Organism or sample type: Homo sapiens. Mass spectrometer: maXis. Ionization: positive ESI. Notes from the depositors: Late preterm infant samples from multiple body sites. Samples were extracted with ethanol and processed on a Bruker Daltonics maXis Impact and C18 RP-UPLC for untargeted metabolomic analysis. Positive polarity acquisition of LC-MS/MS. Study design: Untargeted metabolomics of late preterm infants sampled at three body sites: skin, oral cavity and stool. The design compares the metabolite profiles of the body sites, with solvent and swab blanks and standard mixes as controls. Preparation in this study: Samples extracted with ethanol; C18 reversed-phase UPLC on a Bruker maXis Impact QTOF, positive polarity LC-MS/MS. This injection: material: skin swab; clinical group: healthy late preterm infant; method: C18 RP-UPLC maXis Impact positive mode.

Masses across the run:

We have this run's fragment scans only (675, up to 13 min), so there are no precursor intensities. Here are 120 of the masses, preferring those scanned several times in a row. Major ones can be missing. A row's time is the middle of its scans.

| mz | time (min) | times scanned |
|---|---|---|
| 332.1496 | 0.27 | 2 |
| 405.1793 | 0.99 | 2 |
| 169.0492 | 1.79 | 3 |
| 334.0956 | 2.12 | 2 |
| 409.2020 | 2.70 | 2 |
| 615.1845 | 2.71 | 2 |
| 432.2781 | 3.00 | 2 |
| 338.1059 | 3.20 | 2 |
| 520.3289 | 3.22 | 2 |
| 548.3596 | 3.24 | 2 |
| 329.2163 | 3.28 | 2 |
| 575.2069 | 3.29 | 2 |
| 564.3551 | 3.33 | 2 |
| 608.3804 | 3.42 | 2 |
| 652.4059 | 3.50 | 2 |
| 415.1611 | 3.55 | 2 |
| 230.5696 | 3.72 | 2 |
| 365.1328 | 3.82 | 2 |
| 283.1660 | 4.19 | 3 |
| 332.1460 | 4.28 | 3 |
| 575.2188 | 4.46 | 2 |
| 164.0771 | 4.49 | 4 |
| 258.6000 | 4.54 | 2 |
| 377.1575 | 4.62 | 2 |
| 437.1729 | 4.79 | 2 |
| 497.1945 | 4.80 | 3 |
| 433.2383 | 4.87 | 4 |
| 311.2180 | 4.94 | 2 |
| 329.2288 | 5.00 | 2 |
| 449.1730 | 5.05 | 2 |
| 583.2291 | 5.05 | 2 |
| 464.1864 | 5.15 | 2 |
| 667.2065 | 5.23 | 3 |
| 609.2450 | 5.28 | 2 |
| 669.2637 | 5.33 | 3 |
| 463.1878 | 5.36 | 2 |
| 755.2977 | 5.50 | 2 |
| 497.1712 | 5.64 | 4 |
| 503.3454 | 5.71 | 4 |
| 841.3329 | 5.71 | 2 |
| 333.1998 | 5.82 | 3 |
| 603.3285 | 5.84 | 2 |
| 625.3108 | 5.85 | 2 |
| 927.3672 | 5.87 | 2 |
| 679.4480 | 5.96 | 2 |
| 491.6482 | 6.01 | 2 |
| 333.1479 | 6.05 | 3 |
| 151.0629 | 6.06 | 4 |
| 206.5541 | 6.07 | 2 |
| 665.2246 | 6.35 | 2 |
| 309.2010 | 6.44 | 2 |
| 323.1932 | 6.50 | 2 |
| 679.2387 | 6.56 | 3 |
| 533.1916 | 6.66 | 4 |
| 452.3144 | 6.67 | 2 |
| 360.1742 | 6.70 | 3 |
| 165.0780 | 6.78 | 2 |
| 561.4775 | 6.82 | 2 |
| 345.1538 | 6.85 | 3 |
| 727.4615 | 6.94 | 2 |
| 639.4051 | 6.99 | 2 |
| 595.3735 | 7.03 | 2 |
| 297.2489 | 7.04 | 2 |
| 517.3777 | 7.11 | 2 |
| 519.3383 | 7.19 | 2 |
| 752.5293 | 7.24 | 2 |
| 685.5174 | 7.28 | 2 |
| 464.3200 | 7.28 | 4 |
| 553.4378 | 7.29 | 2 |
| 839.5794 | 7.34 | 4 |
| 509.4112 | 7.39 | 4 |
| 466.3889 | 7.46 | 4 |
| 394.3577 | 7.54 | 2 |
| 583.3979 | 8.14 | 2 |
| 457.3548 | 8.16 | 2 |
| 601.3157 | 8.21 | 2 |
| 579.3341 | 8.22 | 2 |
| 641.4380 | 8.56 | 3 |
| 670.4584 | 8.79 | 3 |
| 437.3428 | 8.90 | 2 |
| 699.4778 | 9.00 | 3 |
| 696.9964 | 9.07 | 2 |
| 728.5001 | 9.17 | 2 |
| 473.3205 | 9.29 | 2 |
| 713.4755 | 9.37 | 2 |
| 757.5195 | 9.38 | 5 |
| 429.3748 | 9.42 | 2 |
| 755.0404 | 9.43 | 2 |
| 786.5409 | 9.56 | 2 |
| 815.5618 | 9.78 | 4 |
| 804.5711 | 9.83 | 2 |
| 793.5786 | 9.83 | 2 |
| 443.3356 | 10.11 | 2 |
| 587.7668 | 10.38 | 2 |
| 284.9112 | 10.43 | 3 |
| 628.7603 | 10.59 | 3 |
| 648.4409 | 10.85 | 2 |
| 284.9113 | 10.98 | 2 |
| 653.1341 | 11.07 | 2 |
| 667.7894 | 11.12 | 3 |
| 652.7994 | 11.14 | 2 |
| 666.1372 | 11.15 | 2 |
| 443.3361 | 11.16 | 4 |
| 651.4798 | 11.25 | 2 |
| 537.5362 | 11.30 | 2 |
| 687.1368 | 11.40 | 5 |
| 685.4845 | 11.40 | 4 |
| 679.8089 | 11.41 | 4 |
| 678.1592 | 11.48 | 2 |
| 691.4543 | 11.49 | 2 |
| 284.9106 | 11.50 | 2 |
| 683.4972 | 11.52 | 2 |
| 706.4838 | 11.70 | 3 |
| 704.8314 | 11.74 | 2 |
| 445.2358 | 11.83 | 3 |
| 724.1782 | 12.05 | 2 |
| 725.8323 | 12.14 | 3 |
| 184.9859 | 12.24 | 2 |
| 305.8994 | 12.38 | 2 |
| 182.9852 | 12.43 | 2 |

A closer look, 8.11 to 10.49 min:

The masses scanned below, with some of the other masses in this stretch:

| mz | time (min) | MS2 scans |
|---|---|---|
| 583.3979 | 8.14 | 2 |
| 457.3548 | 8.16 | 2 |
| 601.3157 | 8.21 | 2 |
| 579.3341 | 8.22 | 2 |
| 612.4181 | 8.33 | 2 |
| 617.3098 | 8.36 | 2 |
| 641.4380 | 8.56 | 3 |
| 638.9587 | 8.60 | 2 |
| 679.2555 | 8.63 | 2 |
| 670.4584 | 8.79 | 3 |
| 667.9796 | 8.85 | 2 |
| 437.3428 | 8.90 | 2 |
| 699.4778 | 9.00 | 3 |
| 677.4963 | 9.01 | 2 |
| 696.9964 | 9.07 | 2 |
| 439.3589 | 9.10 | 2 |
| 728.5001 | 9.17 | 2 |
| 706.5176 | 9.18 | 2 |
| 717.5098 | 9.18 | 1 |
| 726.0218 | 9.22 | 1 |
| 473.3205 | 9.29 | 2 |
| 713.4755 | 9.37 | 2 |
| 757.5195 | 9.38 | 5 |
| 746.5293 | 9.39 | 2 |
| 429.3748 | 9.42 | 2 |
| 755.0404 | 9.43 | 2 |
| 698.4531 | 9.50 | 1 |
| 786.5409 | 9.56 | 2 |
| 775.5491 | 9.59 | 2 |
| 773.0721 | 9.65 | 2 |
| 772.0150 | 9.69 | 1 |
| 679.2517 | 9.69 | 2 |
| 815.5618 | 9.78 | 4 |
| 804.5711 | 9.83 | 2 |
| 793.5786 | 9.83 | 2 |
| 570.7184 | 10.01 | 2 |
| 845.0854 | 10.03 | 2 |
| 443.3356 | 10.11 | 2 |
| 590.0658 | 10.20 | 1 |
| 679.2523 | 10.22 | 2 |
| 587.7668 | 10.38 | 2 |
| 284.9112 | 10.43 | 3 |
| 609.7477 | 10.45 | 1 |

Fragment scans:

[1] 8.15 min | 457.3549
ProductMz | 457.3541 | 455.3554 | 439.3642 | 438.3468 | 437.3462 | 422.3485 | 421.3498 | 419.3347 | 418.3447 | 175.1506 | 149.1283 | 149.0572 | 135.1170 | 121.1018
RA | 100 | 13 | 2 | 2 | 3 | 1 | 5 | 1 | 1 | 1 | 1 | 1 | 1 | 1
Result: Tentative composition C30H47O3+. The selected precursor is its M+2 isotope peak.

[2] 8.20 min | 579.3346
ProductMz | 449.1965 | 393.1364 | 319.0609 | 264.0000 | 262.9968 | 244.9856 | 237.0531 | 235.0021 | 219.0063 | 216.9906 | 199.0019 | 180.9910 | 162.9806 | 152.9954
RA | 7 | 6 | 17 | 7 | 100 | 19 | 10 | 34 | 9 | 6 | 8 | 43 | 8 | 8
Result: Tentative composition C28H52O10P+. A better scan would help confirm this.

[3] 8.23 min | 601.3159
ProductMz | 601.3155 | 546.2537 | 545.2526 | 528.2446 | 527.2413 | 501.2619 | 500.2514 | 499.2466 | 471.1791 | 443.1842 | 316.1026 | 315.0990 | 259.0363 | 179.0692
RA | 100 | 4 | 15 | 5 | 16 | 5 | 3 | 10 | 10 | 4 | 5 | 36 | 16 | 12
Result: C28H51NaO10P+; most likely C28H51O10P as [M+Na]+. No structure assigned. A better scan would help confirm this.
Peak assignments: 601.3155: C28H51NaO10P+ (precursor); 545.2526: C24H43NaO10P+ (C4H8 lost); 527.2413: C24H41NaO9P+ (C4H10O lost); 471.1791: C20H33NaO9P+; 443.1842: C19H33NaO8P+

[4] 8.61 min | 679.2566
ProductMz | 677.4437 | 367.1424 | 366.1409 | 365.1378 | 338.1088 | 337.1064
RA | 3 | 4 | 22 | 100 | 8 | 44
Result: Tentative formulas, best first: C33H43O15+, score 0.26; C31H44NaO15+, score 0.12.

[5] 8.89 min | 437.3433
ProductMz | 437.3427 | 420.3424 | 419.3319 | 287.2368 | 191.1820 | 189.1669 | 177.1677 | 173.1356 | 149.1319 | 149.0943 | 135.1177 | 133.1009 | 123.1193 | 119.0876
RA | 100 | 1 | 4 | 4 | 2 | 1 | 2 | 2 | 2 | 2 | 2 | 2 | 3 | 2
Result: Tentative composition C30H45O2+.
Peak assignments: 437.3427: C30H45O2+ (precursor); 419.3319: C30H43O+ (H2O lost); 287.2368: C20H31O+; 191.1820: C14H23+; 149.1319: C11H17+; 135.1177: C10H15+; 133.1009: C10H13+; 119.0876: C9H11+

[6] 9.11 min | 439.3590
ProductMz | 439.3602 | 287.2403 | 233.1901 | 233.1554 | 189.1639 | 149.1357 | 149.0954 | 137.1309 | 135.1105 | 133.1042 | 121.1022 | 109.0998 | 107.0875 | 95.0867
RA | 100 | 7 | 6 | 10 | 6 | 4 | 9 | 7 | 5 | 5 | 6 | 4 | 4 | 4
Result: C30H47O2+; most likely C30H46O2 as [M+H]+. No structure assigned. Class: Prenol lipids. A better scan would help confirm this.
Possible structures for C30H46O2 [M+H]+ (probability): CC1(CO)CCC2(C)CCC3(C)C(=CC(=O)C4C5(C)CC=CC(C)(C)C5CCC43C)C2C1: 6%; CC1CCC2(C)CCC3(C)C(=CC(=O)C4C5(C)CCC(=O)C(C)(C)C5CCC43C)C2C1C: 5%; Olean-12-ene-3,11-dione, CC1(C)CCC2(C)CCC3(C)C(=CC(=O)C4C5(C)CCC(=O)C(C)(C)C5CCC43C)C2C1: 5%; something else: 84%
Peak assignments: 439.3602: C30H47O2+ (precursor); 287.2403: C20H31O+; 233.1901: C16H25O+; 233.1554: C15H21O2+; 189.1639: C14H21+; 149.0954: C10H13O+; 137.1309: C10H17+; 121.1022: C9H13+; 109.0998: C8H13+; 107.0875: C8H11+; 95.0867: C7H11+

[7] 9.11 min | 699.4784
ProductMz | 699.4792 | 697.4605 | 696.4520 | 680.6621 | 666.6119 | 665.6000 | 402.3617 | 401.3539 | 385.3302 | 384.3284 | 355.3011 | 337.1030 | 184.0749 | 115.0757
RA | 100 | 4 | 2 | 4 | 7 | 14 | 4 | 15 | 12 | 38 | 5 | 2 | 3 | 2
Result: A weak lead: PC 30:4, C38H68NO8P, [M+H]+. The selected precursor is its M+1 isotope peak.

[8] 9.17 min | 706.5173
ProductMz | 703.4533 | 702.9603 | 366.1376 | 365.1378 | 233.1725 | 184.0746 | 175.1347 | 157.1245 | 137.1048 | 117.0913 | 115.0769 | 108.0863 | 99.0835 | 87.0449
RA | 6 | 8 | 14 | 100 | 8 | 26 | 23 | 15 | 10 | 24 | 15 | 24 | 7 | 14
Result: Tentative composition C41H73NO6P+. This ion alone may not settle the call.

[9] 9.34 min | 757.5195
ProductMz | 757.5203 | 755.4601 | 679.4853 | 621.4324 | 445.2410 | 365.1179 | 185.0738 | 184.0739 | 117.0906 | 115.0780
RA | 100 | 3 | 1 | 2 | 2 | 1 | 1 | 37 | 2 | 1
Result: Tentative composition C42H75N2NaO6P+. This ion alone may not settle the call.
Peak assignments: 757.5203: C42H75N2NaO6P+ (precursor); 445.2410: C19H39N2NaO6P+; 117.0906: C6H13O2+

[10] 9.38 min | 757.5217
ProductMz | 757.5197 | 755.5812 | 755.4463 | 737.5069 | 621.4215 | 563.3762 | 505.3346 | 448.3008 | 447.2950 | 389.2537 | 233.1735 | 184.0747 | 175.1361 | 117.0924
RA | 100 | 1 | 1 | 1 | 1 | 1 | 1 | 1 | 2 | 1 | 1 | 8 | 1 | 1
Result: Tentative composition C42H75N2NaO6P+. This ion alone may not settle the call.
Peak assignments: 757.5197: C42H75N2NaO6P+ (precursor); 117.0924: C6H13O2+

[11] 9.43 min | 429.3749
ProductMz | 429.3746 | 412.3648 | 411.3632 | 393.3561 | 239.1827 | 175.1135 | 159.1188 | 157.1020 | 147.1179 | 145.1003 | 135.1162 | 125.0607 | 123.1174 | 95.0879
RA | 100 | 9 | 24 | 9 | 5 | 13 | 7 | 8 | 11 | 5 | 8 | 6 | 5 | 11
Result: C29H49O2+; most likely C29H48O2 as [M+H]+. No structure assigned.
Possible structures for C29H48O2 [M+H]+ (probability): CCC(CCC(C)C1CCC2C3C(=O)C=C4CC(O)CCC4(C)C3CCC12C)C(C)C: 31%; Stigmastane-3,6-dione, CCC(CCC(C)C1CCC2C3CC(=O)C4CC(=O)CCC4(C)C3CCC12C)C(C)C: 7%; CCC(CCC(C)C1CCC2C3CCC45OC4C(=O)CCC5(C)C3CCC12C)C(C)C: 5%; CCC(CCC(C)C1CCC2C3CCC4=CC(=O)C(O)CC4(C)C3CCC12C)C(C)C: 4%; something else: 53%
Peak assignments: 429.3746: C29H49O2+ (precursor); 411.3632: C29H47O+ (H2O lost); 393.3561: C29H45+ (2 H2O lost); 175.1135: C12H15O+; 159.1188: C12H15+; 157.1020: C12H13+; 147.1179: C11H15+; 145.1003: C11H13+; 135.1162: C10H15+; 125.0607: C7H9O2+; 123.1174: C9H15+

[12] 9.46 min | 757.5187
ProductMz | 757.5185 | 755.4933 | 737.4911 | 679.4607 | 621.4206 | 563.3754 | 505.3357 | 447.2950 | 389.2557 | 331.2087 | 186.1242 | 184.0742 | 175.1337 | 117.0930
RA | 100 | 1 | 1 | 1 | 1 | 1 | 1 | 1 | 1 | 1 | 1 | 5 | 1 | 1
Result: Tentative composition C42H75N2NaO6P+. This ion alone may not settle the call.
Peak assignments: 757.5185: C42H75N2NaO6P+ (precursor); 186.1242: C11H17NNa+; 175.1337: C9H19O3+; 117.0930: C6H13O2+

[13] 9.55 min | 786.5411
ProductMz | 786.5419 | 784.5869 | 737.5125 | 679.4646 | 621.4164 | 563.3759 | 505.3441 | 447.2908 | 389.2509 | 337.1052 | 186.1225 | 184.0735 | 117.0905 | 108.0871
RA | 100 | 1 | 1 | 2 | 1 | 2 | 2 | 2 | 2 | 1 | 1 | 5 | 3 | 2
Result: Tentative composition C44H78NNaO7P+. This ion alone may not settle the call.
Peak assignments: 786.5419: C44H78NNaO7P+ (precursor); 117.0905: C6H13O2+

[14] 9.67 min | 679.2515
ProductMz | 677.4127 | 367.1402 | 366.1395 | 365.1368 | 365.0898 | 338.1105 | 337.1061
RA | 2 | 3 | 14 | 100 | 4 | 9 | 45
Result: Tentative formulas, best first: C40H39O10+, score 0.11.

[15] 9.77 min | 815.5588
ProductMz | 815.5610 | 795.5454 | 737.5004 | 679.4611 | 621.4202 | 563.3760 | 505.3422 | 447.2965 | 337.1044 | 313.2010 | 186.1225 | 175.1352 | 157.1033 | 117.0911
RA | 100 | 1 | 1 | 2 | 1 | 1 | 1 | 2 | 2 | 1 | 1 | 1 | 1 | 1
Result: Tentative composition C46H81NaO8P+. This ion alone may not settle the call.
Peak assignments: 815.5610: C46H81NaO8P+ (precursor); 175.1352: C9H19O3+; 157.1033: C12H13+; 117.0911: C6H13O2+

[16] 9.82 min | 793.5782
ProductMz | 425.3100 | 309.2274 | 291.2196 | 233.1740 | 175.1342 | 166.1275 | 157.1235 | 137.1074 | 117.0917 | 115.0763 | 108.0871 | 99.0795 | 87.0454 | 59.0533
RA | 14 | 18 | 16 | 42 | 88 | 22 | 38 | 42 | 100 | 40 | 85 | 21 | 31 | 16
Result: Low-mass fragments fit 87.0454 C4H7O2+.

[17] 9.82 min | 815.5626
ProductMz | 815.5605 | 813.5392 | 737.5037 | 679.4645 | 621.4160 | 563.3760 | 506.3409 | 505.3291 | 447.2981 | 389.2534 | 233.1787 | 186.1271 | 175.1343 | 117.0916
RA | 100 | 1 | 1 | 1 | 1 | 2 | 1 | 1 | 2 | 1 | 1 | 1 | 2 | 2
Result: Tentative composition C46H81NaO8P+. This ion alone may not settle the call.
Peak assignments: 815.5605: C46H81NaO8P+ (precursor); 175.1343: C9H19O3+; 117.0916: C6H13O2+

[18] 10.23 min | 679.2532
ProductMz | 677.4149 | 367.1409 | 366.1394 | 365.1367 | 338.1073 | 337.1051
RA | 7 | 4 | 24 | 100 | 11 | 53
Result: Tentative formulas, best first: C40H39O10+, score 0.13.

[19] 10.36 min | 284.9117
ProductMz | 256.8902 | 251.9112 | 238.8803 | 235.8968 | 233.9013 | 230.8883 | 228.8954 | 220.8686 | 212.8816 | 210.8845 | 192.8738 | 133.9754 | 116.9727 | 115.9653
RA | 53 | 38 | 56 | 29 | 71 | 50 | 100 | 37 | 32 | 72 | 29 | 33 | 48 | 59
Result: Reads as inorganic or metal-containing ion.

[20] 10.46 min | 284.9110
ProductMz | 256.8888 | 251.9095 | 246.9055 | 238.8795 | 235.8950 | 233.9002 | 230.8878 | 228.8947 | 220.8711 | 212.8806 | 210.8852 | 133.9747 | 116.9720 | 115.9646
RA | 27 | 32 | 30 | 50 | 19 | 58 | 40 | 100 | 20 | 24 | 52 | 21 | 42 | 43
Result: Reads as inorganic or metal-containing ion.

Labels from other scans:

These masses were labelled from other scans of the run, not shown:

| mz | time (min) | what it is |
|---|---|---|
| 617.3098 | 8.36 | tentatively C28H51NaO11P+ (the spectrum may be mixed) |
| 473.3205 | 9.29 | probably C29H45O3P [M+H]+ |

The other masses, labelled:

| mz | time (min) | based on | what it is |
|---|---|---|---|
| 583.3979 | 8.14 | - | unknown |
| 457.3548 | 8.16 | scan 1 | perhaps an isotope peak of C30H47O3+ |
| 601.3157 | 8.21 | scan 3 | probably C28H51O10P [M+Na]+ |
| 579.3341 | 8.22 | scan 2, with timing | probably [M+H]+ of the molecule that gives 601.3157 (C28H51O10P) |
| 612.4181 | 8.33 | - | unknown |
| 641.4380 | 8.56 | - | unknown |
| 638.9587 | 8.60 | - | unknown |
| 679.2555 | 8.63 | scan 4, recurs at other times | unknown (perhaps background, or a peak's tail) |
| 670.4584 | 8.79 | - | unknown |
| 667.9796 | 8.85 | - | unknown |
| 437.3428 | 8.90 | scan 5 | tentatively C30H45O2+ |
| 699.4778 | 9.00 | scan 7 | perhaps an isotope peak of C38H69NO8P+ |
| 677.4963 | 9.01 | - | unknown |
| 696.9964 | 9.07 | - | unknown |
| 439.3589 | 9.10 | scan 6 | probably C30H46O2 [M+H]+ |
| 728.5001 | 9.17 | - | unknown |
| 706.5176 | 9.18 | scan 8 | tentatively C41H73NO6P+ |
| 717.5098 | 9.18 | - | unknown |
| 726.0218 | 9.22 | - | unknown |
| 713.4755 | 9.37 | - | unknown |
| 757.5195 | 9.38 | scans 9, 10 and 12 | tentatively C42H75N2NaO6P+ |
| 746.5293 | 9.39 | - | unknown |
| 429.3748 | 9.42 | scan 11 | probably C29H48O2 [M+H]+ |
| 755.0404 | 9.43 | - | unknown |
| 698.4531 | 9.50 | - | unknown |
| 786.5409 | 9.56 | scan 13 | tentatively C44H78NNaO7P+ |
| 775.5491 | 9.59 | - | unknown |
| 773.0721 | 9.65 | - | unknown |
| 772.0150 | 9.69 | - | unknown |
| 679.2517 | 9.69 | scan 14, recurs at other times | unknown (perhaps background, or a peak's tail) |
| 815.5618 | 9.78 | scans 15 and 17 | tentatively C46H81NaO8P+ |
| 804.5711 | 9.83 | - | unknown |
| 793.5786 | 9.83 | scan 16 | unknown |
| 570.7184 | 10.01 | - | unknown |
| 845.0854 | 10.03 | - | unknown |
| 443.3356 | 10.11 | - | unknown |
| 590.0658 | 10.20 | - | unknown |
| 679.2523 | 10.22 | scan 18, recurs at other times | unknown (perhaps background, or a peak's tail) |
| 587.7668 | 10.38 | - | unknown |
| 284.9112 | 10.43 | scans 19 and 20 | probably an inorganic or metal-containing ion |
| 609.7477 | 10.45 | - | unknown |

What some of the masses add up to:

- At 8.21 min, 2 masses probably come from one molecule, C28H51O10P: 601.3157 [M+Na]+ and 579.3341 [M+H]+.